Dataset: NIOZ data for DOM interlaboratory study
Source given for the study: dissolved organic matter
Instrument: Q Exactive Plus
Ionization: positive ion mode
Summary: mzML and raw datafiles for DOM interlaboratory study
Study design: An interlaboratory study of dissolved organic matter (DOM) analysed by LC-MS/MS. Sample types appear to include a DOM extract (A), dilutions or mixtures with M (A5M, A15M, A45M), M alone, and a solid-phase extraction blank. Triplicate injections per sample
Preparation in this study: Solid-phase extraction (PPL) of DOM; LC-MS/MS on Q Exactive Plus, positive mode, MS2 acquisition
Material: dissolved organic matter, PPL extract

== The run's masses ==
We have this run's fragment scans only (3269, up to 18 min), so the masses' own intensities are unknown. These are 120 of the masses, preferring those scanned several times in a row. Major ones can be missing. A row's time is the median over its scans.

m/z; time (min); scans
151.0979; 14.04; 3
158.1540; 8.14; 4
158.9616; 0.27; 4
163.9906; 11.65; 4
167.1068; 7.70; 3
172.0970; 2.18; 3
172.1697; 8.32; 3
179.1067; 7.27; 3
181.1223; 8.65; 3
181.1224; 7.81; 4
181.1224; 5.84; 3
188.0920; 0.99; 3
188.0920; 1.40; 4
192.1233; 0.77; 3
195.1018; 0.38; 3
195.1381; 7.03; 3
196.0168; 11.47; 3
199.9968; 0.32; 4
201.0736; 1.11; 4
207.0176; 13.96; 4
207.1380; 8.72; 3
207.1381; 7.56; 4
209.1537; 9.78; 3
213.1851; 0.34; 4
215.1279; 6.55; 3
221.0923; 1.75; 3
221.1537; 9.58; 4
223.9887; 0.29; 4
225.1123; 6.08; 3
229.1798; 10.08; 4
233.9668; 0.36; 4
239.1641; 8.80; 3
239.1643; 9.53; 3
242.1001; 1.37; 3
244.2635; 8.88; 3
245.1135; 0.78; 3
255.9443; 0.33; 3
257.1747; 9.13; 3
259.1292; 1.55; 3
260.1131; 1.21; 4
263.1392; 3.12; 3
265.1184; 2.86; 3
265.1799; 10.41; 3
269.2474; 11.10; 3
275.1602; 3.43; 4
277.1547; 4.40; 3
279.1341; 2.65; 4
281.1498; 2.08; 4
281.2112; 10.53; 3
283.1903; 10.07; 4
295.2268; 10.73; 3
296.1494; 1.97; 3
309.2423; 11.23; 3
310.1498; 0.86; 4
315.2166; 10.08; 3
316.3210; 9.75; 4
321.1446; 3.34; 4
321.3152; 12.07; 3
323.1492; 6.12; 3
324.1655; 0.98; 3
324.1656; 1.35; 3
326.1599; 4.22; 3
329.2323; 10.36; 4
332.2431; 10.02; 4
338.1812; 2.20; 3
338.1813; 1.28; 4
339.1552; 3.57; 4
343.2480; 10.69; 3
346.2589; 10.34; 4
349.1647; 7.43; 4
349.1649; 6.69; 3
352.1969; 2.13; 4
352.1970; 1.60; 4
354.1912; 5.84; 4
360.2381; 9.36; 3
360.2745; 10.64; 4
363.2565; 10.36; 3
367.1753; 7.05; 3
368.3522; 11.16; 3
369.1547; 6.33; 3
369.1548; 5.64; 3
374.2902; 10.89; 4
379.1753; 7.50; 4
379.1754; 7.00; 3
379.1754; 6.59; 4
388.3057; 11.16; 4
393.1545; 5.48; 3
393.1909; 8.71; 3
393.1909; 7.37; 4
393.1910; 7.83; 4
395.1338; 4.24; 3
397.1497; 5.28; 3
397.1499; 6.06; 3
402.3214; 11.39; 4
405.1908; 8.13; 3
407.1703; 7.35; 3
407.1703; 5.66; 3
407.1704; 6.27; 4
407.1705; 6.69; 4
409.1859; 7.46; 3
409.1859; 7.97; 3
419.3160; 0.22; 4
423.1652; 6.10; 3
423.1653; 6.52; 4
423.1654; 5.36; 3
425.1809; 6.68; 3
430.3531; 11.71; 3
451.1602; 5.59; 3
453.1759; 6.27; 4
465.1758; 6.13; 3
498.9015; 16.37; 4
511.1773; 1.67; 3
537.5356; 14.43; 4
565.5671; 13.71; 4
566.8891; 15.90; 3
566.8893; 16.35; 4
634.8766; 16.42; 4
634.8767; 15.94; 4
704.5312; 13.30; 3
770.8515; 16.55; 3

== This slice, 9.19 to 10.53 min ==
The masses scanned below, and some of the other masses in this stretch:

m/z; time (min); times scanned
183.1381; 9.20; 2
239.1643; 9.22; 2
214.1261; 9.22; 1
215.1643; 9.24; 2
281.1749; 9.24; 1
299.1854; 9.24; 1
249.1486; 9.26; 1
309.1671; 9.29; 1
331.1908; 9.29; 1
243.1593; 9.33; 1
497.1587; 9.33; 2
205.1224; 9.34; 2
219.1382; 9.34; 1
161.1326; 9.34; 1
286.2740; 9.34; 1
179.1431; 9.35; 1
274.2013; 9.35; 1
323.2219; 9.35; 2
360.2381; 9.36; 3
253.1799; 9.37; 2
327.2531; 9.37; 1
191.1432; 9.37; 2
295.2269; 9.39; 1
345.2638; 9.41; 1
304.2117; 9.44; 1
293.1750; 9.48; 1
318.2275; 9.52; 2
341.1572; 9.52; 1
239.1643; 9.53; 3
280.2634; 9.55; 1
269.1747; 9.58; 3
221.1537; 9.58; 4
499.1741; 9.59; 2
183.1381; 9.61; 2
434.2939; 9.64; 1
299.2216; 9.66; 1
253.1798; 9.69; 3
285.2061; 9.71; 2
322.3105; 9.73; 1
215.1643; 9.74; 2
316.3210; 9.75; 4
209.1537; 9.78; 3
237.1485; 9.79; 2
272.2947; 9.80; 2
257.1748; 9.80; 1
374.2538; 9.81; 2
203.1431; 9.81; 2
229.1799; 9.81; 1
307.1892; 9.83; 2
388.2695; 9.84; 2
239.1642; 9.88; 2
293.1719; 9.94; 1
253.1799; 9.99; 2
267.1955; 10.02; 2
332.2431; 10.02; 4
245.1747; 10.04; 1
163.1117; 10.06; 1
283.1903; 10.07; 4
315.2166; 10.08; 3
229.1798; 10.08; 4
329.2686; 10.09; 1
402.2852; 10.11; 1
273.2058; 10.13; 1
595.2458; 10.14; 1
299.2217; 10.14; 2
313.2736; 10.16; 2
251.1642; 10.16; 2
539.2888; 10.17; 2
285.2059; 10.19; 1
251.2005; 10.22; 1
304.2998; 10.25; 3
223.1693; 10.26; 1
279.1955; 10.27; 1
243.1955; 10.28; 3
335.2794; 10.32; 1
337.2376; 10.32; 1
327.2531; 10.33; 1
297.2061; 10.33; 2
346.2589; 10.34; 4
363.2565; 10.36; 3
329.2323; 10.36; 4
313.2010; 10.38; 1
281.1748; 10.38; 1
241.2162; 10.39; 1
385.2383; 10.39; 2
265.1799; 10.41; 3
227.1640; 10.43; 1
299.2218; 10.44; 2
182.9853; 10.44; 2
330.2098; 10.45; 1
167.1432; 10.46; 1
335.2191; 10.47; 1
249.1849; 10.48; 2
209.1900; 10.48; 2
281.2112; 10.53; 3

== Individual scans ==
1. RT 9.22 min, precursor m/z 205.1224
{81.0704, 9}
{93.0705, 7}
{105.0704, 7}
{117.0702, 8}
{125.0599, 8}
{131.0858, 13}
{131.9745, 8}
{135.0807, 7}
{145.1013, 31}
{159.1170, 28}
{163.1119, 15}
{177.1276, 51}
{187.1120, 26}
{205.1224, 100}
Composition C13H17O2+; not identified further. (p = 1.00).
Peaks:
81.0704: C6H9+
93.0705: C7H9+
105.0704: C8H9+
117.0702: C9H9+
125.0599: C7H9O2+
131.0858: C10H11+
135.0807: C9H11O+
145.1013: C11H13+
159.1170: C12H15+
163.1119: C11H15O+
177.1276: C12H17O+
187.1120: C13H15O+
205.1224: C13H17O2+ precursor

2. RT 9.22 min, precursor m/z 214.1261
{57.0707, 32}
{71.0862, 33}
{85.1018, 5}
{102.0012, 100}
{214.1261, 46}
Best structure, with high confidence: Octhilinone, CCCCCCCCn1sccc1=O (C11H19NOS, [M+H]+). (p = 0.97).
Peaks:
57.0707: C4H9+ (piece *CCCC)
71.0862: C5H11+ (piece *CCCCC)
85.1018: C6H13+ (piece *CCCCCC)
102.0012: C3H4NOS+
214.1261: C11H20NOS+ precursor
Chance of each structure for C11H19NOS [M+H]+:
0.97 Octhilinone, CCCCCCCCn1sccc1=O
0.03 other

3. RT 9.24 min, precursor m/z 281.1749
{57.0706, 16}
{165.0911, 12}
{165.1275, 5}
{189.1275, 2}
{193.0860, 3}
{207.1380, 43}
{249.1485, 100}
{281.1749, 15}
Composition C16H25O4+; not identified further. (p = 1.00).
Peaks:
57.0706: C4H9+
165.0911: C10H13O2+
165.1275: C11H17O+
207.1380: C13H19O2+
249.1485: C15H21O3+
281.1749: C16H25O4+ precursor

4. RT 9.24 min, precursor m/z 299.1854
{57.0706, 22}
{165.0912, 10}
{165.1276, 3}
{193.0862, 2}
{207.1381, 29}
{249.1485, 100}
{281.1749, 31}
Likely formula C16H26O5 ([M+H]+, ion C16H27O5+). (p = 0.97).
Peaks:
57.0706: C4H9+
165.0912: C10H13O2+
207.1381: C13H19O2+
249.1485: C15H21O3+
281.1749: C16H25O4+

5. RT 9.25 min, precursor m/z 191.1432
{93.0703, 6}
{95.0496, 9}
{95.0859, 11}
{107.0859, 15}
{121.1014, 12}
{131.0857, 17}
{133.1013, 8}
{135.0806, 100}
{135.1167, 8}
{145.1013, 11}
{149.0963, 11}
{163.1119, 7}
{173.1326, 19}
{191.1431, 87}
Composition C13H19O+; not identified further. (p = 1.00).
Peaks:
93.0703: C7H9+
95.0496: C6H7O+
95.0859: C7H11+
107.0859: C8H11+
121.1014: C9H13+
131.0857: C10H11+
133.1013: C10H13+
135.0806: C9H11O+
135.1167: C10H15+
145.1013: C11H13+
149.0963: C10H13O+
163.1119: C11H15O+
173.1326: C13H17+
191.1431: C13H19O+ precursor

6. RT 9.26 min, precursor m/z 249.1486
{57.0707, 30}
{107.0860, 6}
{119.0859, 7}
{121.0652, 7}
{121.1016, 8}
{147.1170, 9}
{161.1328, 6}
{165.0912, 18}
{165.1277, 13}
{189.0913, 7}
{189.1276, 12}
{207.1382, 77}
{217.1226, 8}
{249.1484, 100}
Composition C15H21O3+; not identified further. (p = 1.00).
Peaks:
57.0707: C4H9+
107.0860: C8H11+
119.0859: C9H11+
121.0652: C8H9O+
121.1016: C9H13+
147.1170: C11H15+
161.1328: C12H17+
165.0912: C10H13O2+
165.1277: C11H17O+
189.0913: C12H13O2+
189.1276: C13H17O+
207.1382: C13H19O2+
217.1226: C14H17O2+
249.1484: C15H21O3+ precursor

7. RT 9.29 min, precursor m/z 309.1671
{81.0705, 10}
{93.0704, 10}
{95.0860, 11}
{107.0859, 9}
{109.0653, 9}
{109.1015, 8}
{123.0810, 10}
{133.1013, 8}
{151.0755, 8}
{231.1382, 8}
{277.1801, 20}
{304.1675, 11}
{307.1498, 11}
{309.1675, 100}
Likely formula C15H26O5 ([M+Na]+, ion C15H26NaO5+). Another ion of the same compound would help confirm this. (p = 0.76).
Peaks:
81.0705: C6H9+
93.0704: C7H9+
95.0860: C7H11+
107.0859: C8H11+
109.0653: C7H9O+
109.1015: C8H13+
123.0810: C8H11O+
133.1013: C10H13+
151.0755: C9H11O2+
231.1382: C15H19O2+
309.1675: C15H26NaO5+ precursor

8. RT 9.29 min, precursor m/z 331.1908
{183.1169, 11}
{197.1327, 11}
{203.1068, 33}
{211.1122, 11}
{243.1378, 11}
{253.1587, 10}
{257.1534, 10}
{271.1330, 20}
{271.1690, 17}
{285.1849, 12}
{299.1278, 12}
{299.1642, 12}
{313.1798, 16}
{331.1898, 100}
Composition C20H27O4+; not identified further. (p = 0.98).
Peaks:
183.1169: C14H15+
197.1327: C15H17+
203.1068: C13H15O2+
211.1122: C15H15O+
243.1378: C16H19O2+
253.1587: C18H21O+
271.1330: C17H19O3+
285.1849: C19H25O2+
299.1642: C19H23O3+
331.1898: C20H27O4+ precursor

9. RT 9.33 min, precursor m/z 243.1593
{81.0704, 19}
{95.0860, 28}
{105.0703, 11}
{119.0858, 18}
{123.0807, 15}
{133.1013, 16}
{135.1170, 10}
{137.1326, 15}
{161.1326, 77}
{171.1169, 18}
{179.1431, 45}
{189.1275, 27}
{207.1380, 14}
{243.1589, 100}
Composition C13H23O4+; not identified further. (p = 1.00). Likely class: Fatty Acyls.
Peaks:
81.0704: C6H9+
95.0860: C7H11+
105.0703: C8H9+
119.0858: C9H11+
123.0807: C8H11O+
133.1013: C10H13+
135.1170: C10H15+
137.1326: C10H17+
161.1326: C12H17+
171.1169: C13H15+
179.1431: C12H19O+
189.1275: C13H17O+
207.1380: C13H19O2+
243.1589: C13H23O4+ precursor

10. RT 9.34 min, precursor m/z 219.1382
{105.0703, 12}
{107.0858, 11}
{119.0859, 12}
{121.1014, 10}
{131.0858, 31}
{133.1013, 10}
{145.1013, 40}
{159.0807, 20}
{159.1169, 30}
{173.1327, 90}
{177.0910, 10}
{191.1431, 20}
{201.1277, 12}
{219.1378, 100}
Composition C14H19O2+; not identified further. (p = 1.00).
Peaks:
105.0703: C8H9+
107.0858: C8H11+
119.0859: C9H11+
121.1014: C9H13+
131.0858: C10H11+
133.1013: C10H13+
145.1013: C11H13+
159.0807: C11H11O+
159.1169: C12H15+
173.1327: C13H17+
177.0910: C11H13O2+
191.1431: C13H19O+
201.1277: C14H17O+
219.1378: C14H19O2+ precursor

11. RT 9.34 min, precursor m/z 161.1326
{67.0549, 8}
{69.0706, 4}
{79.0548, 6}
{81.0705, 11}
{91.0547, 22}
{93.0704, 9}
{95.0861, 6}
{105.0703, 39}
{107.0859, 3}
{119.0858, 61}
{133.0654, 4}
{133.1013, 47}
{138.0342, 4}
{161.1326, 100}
Composition C12H17+; not identified further. (p = 0.99).
Peaks:
67.0549: C5H7+
69.0706: C5H9+
79.0548: C6H7+
81.0705: C6H9+
91.0547: C7H7+
93.0704: C7H9+
95.0861: C7H11+
105.0703: C8H9+
107.0859: C8H11+
119.0858: C9H11+
133.1013: C10H13+
161.1326: C12H17+ precursor

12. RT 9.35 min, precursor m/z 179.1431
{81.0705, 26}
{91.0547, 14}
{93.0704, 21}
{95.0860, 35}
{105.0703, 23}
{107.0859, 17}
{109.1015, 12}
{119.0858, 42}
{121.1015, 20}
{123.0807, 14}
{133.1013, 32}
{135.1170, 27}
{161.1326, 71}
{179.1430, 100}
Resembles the [M+H-2H2O]+ spectrum of 10-Hydroxydecanoic acid (O=C(O)CCCCCCCCCO, m/z 153.1274); the precursor differs by +C2H2. Ion formula C12H19O+. Most simply C2H2 more (two carbons and a double bond), position undetermined. The link is tentative.
Peaks:
81.0705: C6H9+
91.0547: C7H7+
93.0704: C7H9+
95.0860: C7H11+
105.0703: C8H9+
107.0859: C8H11+
109.1015: C8H13+
119.0858: C9H11+
121.1015: C9H13+
123.0807: C8H11O+
133.1013: C10H13+
135.1170: C10H15+
161.1326: C12H17+
179.1430: C12H19O+ precursor

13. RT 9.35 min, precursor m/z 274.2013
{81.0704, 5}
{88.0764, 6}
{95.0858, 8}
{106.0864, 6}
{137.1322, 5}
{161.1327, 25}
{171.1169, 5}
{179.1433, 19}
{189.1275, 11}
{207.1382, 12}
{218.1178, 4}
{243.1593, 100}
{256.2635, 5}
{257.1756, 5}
Composition C14H28NO4+; not identified further. (p = 1.00).
Peaks:
81.0704: C6H9+
95.0858: C7H11+
137.1322: C10H17+
161.1327: C12H17+
171.1169: C13H15+
179.1433: C12H19O+
189.1275: C13H17O+
207.1382: C13H19O2+
243.1593: C13H23O4+
257.1756: C14H25O4+

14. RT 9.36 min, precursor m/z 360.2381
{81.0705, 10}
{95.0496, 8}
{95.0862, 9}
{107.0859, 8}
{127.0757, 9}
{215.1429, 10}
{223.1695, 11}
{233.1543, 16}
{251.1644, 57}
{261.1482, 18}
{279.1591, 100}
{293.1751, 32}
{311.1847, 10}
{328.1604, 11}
Likely formula C18H30O6 ([M+NH4]+, ion C18H34NO6+). (p = 0.95).
Peaks:
81.0705: C6H9+
95.0496: C6H7O+
95.0862: C7H11+
107.0859: C8H11+
127.0757: C7H11O2+
215.1429: C15H19O+
223.1695: C14H23O2+
233.1543: C15H21O2+
251.1644: C15H23O3+
279.1591: C16H23O4+
293.1751: C17H25O4+

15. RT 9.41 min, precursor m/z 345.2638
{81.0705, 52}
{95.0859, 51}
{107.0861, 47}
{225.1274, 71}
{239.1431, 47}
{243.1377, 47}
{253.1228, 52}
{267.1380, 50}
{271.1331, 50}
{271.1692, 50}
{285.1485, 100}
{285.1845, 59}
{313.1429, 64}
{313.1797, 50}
Tentative composition C19H37O5+. Another ion of the same compound would help confirm this.

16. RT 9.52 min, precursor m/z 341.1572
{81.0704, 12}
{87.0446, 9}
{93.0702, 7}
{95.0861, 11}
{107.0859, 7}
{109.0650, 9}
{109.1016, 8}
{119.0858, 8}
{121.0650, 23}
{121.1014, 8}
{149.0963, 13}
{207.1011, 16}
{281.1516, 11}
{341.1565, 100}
Tentative composition C15H26NaO7+. This spectrum alone may not be enough to confirm it. (p = 0.60).
Peaks:
81.0704: C6H9+
87.0446: C4H7O2+
93.0702: C7H9+
95.0861: C7H11+
107.0859: C8H11+
109.0650: C7H9O+
109.1016: C8H13+
119.0858: C9H11+
121.0650: C8H9O+
121.1014: C9H13+
149.0963: C10H13O+
341.1565: C15H26NaO7+ precursor

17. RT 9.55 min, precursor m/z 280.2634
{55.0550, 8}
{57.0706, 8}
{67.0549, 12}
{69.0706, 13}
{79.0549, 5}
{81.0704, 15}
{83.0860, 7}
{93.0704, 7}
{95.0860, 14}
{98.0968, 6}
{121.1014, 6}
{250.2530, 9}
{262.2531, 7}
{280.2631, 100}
A weak lead: SPB 18:2;O2, C18H35NO2, [M+H-H2O]+. (p = 0.66).
Peaks:
55.0550: C4H7+
57.0706: C4H9+
67.0549: C5H7+
69.0706: C5H9+
79.0549: C6H7+
81.0704: C6H9+
83.0860: C6H11+
93.0704: C7H9+
95.0860: C7H11+
98.0968: C6H12N+
121.1014: C9H13+
250.2530: C17H32N+
262.2531: C18H32N+
280.2631: C18H34NO+ precursor

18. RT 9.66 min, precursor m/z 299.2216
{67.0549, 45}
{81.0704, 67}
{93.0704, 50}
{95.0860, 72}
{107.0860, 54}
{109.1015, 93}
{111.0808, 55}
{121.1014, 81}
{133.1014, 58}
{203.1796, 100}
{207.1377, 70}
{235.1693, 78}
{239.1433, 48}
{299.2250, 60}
Candidate ion formulas, none certain: C17H31O4+, score 0.64. If right, neutral C17H30O4, [M+H]+. Under C17H31O4+: assigned product ions: 235.1693 C15H23O2+, 203.1796 C15H23+, 133.1014 C10H13+, 121.1014 C9H13+, 111.0808 C7H11O+, 109.1015 C8H13+, 107.0860 C8H11+, 95.0860 C7H11+, 93.0704 C7H9+, 81.0704 C6H9+, 67.0549 C5H7+. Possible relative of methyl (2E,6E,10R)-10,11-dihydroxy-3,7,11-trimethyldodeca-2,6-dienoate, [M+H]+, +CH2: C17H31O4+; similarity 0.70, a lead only.

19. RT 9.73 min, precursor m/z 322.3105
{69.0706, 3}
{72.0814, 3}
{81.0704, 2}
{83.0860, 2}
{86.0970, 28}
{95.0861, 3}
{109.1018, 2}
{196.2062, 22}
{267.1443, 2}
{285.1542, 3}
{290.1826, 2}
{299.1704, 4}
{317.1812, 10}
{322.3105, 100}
Tentative composition C21H40NO+. (p = 0.79).
Peaks:
69.0706: C5H9+
72.0814: C4H10N+
81.0704: C6H9+
83.0860: C6H11+
86.0970: C5H12N+
95.0861: C7H11+
109.1018: C8H13+
196.2062: C13H26N+
322.3105: C21H40NO+ precursor

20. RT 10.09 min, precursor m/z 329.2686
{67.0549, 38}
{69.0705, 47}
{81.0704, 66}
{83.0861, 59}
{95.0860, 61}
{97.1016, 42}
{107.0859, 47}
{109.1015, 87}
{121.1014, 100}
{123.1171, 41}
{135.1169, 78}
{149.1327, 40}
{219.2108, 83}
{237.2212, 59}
Likely formula C19H36O4 ([M+H]+, ion C19H37O4+). (p = 0.93). Likely class: Glycerolipids.
Peaks:
67.0549: C5H7+
69.0705: C5H9+
81.0704: C6H9+
83.0861: C6H11+
95.0860: C7H11+
97.1016: C7H13+
107.0859: C8H11+
109.1015: C8H13+
121.1014: C9H13+
123.1171: C9H15+
135.1169: C10H15+
149.1327: C11H17+
219.2108: C16H27+
237.2212: C16H29O+

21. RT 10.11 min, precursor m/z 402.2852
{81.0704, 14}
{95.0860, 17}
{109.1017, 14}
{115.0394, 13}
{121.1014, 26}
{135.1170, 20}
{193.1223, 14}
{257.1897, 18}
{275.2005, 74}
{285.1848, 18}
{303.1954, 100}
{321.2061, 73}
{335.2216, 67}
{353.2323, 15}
Likely formula C21H36O6 ([M+NH4]+, ion C21H40NO6+). (p = 0.99).
Peaks:
81.0704: C6H9+
95.0860: C7H11+
109.1017: C8H13+
115.0394: C5H7O3+
121.1014: C9H13+
135.1170: C10H15+
193.1223: C12H17O2+
275.2005: C18H27O2+
285.1848: C19H25O2+
321.2061: C19H29O4+

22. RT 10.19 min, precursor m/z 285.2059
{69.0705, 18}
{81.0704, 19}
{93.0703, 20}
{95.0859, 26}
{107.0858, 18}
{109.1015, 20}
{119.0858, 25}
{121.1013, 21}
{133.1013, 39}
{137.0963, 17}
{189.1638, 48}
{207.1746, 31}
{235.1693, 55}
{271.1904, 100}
Likely formula C16H28O4 ([M+H]+, ion C16H29O4+). (p = 0.71).
Peaks:
69.0705: C5H9+
81.0704: C6H9+
93.0703: C7H9+
95.0859: C7H11+
107.0858: C8H11+
109.1015: C8H13+
119.0858: C9H11+
121.1013: C9H13+
133.1013: C10H13+
137.0963: C9H13O+
189.1638: C14H21+
207.1746: C14H23O+
235.1693: C15H23O2+
271.1904: C15H27O4+

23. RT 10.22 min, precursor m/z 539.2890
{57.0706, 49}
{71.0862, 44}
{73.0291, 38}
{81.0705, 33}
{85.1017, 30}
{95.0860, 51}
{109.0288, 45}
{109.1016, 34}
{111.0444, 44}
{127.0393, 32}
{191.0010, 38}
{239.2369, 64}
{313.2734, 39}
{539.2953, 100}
Low-mass fragments fit 127.0393 C6H7O3+, 111.0444 C6H7O2+, 109.1016 C8H13+, 109.0288 C6H5O2+, 95.0860 C7H11+, 85.1017 C6H13+, 81.0705 C6H9+, 73.0291 C3H5O2+, 71.0862 C5H11+.

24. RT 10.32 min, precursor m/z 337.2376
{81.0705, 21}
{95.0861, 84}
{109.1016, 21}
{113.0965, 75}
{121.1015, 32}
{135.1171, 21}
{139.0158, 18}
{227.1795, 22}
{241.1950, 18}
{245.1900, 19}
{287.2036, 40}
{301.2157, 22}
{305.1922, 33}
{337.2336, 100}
Low-mass fragments fit 135.1171 C10H15+, 121.1015 C9H13+, 113.0965 C7H13O+, 109.1016 C8H13+, 95.0861 C7H11+, 81.0705 C6H9+.

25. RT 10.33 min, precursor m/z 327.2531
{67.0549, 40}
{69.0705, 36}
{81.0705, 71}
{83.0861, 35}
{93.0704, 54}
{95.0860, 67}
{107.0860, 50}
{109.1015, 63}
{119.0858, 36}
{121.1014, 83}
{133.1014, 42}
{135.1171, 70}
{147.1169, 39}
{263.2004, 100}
[M+H]+ of C19H34O4; a weak lead is dimethyl heptadec-8-enedioate, COC(=O)CCCCCCC=CCCCCCCCC(=O)OC or something close to it. (p = 0.51).
Peaks:
67.0549: C5H7+
69.0705: C5H9+
81.0705: C6H9+
83.0861: C6H11+
93.0704: C7H9+
95.0860: C7H11+
107.0860: C8H11+
109.1015: C8H13+
119.0858: C9H11+
121.1014: C9H13+
133.1014: C10H13+
135.1171: C10H15+
147.1169: C11H15+
263.2004: C17H27O2+
Chance of each structure for C19H34O4 [M+H]+:
0.32 dimethyl heptadec-8-enedioate, COC(=O)CCCCCCC=CCCCCCCCC(=O)OC
0.68 other

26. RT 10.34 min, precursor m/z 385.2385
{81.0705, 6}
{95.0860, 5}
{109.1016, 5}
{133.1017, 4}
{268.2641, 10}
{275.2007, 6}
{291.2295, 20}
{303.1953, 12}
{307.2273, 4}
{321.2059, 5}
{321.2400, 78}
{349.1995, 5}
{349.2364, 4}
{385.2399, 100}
Tentative composition C19H38NaO4S+. A better scan would help confirm this.

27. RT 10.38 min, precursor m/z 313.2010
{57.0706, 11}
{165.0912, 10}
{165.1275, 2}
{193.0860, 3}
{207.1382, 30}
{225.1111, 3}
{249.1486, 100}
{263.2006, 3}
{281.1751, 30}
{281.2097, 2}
Likely formula C17H28O5 ([M+H]+, ion C17H29O5+). (p = 0.87).
Peaks:
57.0706: C4H9+
165.0912: C10H13O2+
207.1382: C13H19O2+
249.1486: C15H21O3+
281.1751: C16H25O4+

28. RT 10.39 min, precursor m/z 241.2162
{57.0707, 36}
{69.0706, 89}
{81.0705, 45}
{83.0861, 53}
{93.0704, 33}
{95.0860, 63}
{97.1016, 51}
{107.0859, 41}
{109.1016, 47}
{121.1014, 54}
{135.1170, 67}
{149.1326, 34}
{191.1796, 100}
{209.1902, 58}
Likely formula C15H28O2 ([M+H]+, ion C15H29O2+). (p = 0.77). Likely class: Fatty Acyls.
Peaks:
57.0707: C4H9+
69.0706: C5H9+
81.0705: C6H9+
83.0861: C6H11+
93.0704: C7H9+
95.0860: C7H11+
97.1016: C7H13+
107.0859: C8H11+
109.1016: C8H13+
121.1014: C9H13+
191.1796: C14H23+
209.1902: C14H25O+

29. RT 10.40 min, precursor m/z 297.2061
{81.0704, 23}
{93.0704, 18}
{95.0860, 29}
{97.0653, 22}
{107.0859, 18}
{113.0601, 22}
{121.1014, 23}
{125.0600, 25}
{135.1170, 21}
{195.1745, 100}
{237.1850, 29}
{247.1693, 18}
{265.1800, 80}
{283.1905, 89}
Tentative composition C17H29O4+. (p = 0.80).
Peaks:
81.0704: C6H9+
93.0704: C7H9+
95.0860: C7H11+
97.0653: C6H9O+
107.0859: C8H11+
113.0601: C6H9O2+
121.1014: C9H13+
125.0600: C7H9O2+
135.1170: C10H15+
195.1745: C13H23O+
237.1850: C15H25O2+
247.1693: C16H23O2+
265.1800: C16H25O3+
283.1905: C16H27O4+

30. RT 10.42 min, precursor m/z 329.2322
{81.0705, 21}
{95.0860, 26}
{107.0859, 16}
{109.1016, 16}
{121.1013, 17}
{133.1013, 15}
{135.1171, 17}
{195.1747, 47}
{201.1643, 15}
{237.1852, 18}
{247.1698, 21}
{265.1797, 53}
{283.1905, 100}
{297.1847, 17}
Likely formula C18H32O5 ([M+H]+, ion C18H33O5+). (p = 0.87).
Peaks:
81.0705: C6H9+
95.0860: C7H11+
107.0859: C8H11+
109.1016: C8H13+
121.1013: C9H13+
133.1013: C10H13+
135.1171: C10H15+
195.1747: C13H23O+
201.1643: C15H21+
237.1852: C15H25O2+
247.1698: C16H23O2+
265.1797: C16H25O3+
283.1905: C16H27O4+

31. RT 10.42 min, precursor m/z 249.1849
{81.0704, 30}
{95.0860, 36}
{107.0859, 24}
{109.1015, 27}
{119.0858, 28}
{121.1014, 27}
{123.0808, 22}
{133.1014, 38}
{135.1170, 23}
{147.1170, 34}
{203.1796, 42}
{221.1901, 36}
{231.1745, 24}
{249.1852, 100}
Composition C16H25O2+; not identified further. A better scan would help confirm this. (p = 0.98).
Peaks:
81.0704: C6H9+
95.0860: C7H11+
107.0859: C8H11+
109.1015: C8H13+
119.0858: C9H11+
121.1014: C9H13+
123.0808: C8H11O+
133.1014: C10H13+
135.1170: C10H15+
147.1170: C11H15+
203.1796: C15H23+
221.1901: C15H25O+
231.1745: C16H23O+
249.1852: C16H25O2+ precursor

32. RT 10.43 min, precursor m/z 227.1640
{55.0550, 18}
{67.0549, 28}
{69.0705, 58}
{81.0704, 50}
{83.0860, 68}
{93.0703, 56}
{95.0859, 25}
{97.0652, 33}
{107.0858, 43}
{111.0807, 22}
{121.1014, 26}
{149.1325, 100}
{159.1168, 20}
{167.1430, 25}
Likely formula C13H22O3 ([M+H]+, ion C13H23O3+). (p = 0.76). Likely class: Fatty Acyls.
Peaks:
55.0550: C4H7+
67.0549: C5H7+
69.0705: C5H9+
81.0704: C6H9+
83.0860: C6H11+
93.0703: C7H9+
95.0859: C7H11+
97.0652: C6H9O+
107.0858: C8H11+
111.0807: C7H11O+
121.1014: C9H13+
149.1325: C11H17+
159.1168: C12H15+
167.1430: C11H19O+

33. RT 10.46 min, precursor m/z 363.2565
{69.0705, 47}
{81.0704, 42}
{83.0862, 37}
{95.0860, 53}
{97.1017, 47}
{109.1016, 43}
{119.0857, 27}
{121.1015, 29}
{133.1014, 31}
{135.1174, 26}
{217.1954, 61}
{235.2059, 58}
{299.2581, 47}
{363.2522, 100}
Low-mass fragments fit 135.1174 C10H15+, 133.1014 C10H13+, 121.1015 C9H13+, 119.0857 C9H11+, 109.1016 C8H13+, 97.1017 C7H13+, 95.0860 C7H11+, 83.0862 C6H11+, 81.0704 C6H9+, 69.0705 C5H9+. Candidate ion formulas, none certain: C19H39O4S+, score 0.34.

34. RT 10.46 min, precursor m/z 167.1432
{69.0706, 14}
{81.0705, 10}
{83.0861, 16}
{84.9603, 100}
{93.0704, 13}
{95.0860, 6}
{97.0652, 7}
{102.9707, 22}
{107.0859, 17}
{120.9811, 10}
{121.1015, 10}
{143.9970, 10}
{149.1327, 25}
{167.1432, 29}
Composition C11H19O+; not identified further.

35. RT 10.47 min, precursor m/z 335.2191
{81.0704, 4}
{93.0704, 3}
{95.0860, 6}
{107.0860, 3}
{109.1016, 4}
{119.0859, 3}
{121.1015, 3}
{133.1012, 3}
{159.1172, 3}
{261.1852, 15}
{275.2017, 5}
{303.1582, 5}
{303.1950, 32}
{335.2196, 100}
Tentative composition C18H32NaO4+. Another ion of the same compound would help confirm this. (p = 0.56).
Peaks:
81.0704: C6H9+
93.0704: C7H9+
95.0860: C7H11+
107.0860: C8H11+
109.1016: C8H13+
119.0859: C9H11+
121.1015: C9H13+
133.1012: C10H13+
159.1172: C12H15+
261.1852: C17H25O2+
275.2017: C18H27O2+
303.1950: C17H28NaO3+
335.2196: C18H32NaO4+ precursor

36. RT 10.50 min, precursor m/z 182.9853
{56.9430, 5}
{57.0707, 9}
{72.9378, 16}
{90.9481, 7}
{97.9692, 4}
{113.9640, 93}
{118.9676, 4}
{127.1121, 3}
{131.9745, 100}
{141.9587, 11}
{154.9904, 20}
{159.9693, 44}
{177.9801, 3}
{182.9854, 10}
Reads as inorganic or metal-containing ion. (p = 0.80)

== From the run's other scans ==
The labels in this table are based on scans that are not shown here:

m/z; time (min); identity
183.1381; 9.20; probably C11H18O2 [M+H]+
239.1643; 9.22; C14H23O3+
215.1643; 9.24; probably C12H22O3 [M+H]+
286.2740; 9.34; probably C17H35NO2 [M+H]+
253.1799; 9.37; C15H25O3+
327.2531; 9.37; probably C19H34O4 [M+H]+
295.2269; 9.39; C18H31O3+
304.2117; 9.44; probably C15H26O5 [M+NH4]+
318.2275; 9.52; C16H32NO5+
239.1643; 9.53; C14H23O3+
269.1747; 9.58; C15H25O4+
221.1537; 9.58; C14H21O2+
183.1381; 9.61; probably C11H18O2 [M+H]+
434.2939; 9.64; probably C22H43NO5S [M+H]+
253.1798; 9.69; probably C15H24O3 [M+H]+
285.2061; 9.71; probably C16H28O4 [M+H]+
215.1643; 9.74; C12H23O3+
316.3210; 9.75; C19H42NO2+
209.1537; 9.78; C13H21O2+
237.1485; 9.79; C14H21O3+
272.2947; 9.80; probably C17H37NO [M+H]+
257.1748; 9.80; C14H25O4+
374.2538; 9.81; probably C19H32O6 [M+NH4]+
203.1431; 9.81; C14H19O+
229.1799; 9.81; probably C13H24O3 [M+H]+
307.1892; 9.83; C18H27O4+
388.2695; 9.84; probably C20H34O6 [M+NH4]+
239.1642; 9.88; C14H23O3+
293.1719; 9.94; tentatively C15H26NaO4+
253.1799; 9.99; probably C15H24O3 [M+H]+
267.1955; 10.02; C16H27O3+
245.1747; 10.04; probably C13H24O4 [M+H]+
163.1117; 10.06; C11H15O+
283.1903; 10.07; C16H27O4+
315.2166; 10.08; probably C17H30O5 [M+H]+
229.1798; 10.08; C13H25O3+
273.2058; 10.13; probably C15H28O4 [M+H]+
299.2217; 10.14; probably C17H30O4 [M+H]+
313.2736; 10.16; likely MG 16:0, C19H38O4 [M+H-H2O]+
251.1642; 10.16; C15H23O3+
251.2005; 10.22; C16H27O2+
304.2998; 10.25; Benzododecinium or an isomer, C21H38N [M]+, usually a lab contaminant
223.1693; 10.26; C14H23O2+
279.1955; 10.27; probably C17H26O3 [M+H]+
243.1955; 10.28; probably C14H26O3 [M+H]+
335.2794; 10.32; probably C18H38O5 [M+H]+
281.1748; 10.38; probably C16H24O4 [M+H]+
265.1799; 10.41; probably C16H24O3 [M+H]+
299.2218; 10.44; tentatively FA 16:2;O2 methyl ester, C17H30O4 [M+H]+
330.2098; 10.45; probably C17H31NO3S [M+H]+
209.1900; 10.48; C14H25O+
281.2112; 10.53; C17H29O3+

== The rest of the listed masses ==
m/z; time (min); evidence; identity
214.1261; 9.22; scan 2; Octhilinone, C11H19NOS [M+H]+, usually a lab contaminant
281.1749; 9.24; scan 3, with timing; probably [M+H-H2O]+ of the molecule that gives 299.1854 (C16H26O5)
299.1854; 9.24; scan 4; probably C16H26O5 [M+H]+
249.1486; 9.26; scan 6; C15H21O3+
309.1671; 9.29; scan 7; probably C15H26O5 [M+Na]+
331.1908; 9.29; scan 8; C20H27O4+
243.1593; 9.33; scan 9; C13H23O4+
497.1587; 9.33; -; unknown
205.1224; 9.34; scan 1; C13H17O2+
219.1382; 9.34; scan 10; C14H19O2+
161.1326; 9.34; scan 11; C12H17+
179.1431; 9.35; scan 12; C12H19O+
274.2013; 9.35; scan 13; C14H28NO4+
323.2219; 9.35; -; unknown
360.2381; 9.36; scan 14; probably C18H30O6 [M+NH4]+
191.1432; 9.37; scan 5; C13H19O+
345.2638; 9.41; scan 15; tentatively C19H37O5+
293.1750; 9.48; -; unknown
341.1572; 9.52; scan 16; tentatively C15H26NaO7+
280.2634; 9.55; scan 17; tentatively SPB 18:2;O2, C18H35NO2 [M+H-H2O]+
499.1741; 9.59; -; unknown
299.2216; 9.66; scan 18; unknown
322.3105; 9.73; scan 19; tentatively C21H40NO+
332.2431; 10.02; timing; probably [M+NH4]+ of the molecule that gives 315.2166 (C17H30O5)
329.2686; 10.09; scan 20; probably C19H36O4 [M+H]+
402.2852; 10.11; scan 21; probably C21H36O6 [M+NH4]+
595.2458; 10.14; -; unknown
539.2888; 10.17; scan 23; unknown
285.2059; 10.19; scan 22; probably C16H28O4 [M+H]+
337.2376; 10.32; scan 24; unknown
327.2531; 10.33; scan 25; tentatively dimethyl heptadec-8-enedioate or an isomer, C19H34O4 [M+H]+
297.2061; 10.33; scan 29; tentatively C17H29O4+
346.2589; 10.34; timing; probably [M+NH4]+ of the molecule that gives 329.2323 (C18H32O5)
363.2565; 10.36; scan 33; unknown
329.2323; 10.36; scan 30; probably C18H32O5 [M+H]+
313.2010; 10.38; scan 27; probably C17H28O5 [M+H]+
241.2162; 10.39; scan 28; probably C15H28O2 [M+H]+
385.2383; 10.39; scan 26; tentatively C19H38NaO4S+
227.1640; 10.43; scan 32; probably C13H22O3 [M+H]+
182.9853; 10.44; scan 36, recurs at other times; probably an inorganic or metal-containing ion (perhaps background, or a peak's tail)
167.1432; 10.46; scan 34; probably C11H19O+
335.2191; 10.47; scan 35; tentatively C18H32NaO4+
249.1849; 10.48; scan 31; probably C16H25O2+

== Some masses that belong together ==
- At 9.24 min, 2 masses probably come from one molecule, C16H26O5: 299.1854 [M+H]+ and 281.1749 [M+H-H2O]+.
- At 10.08 min, 2 masses probably come from one molecule, C17H30O5: 315.2166 [M+H]+ and 332.2431 [M+NH4]+.
- At 10.36 min, 2 masses probably come from one molecule, C18H32O5: 329.2323 [M+H]+ and 346.2589 [M+NH4]+.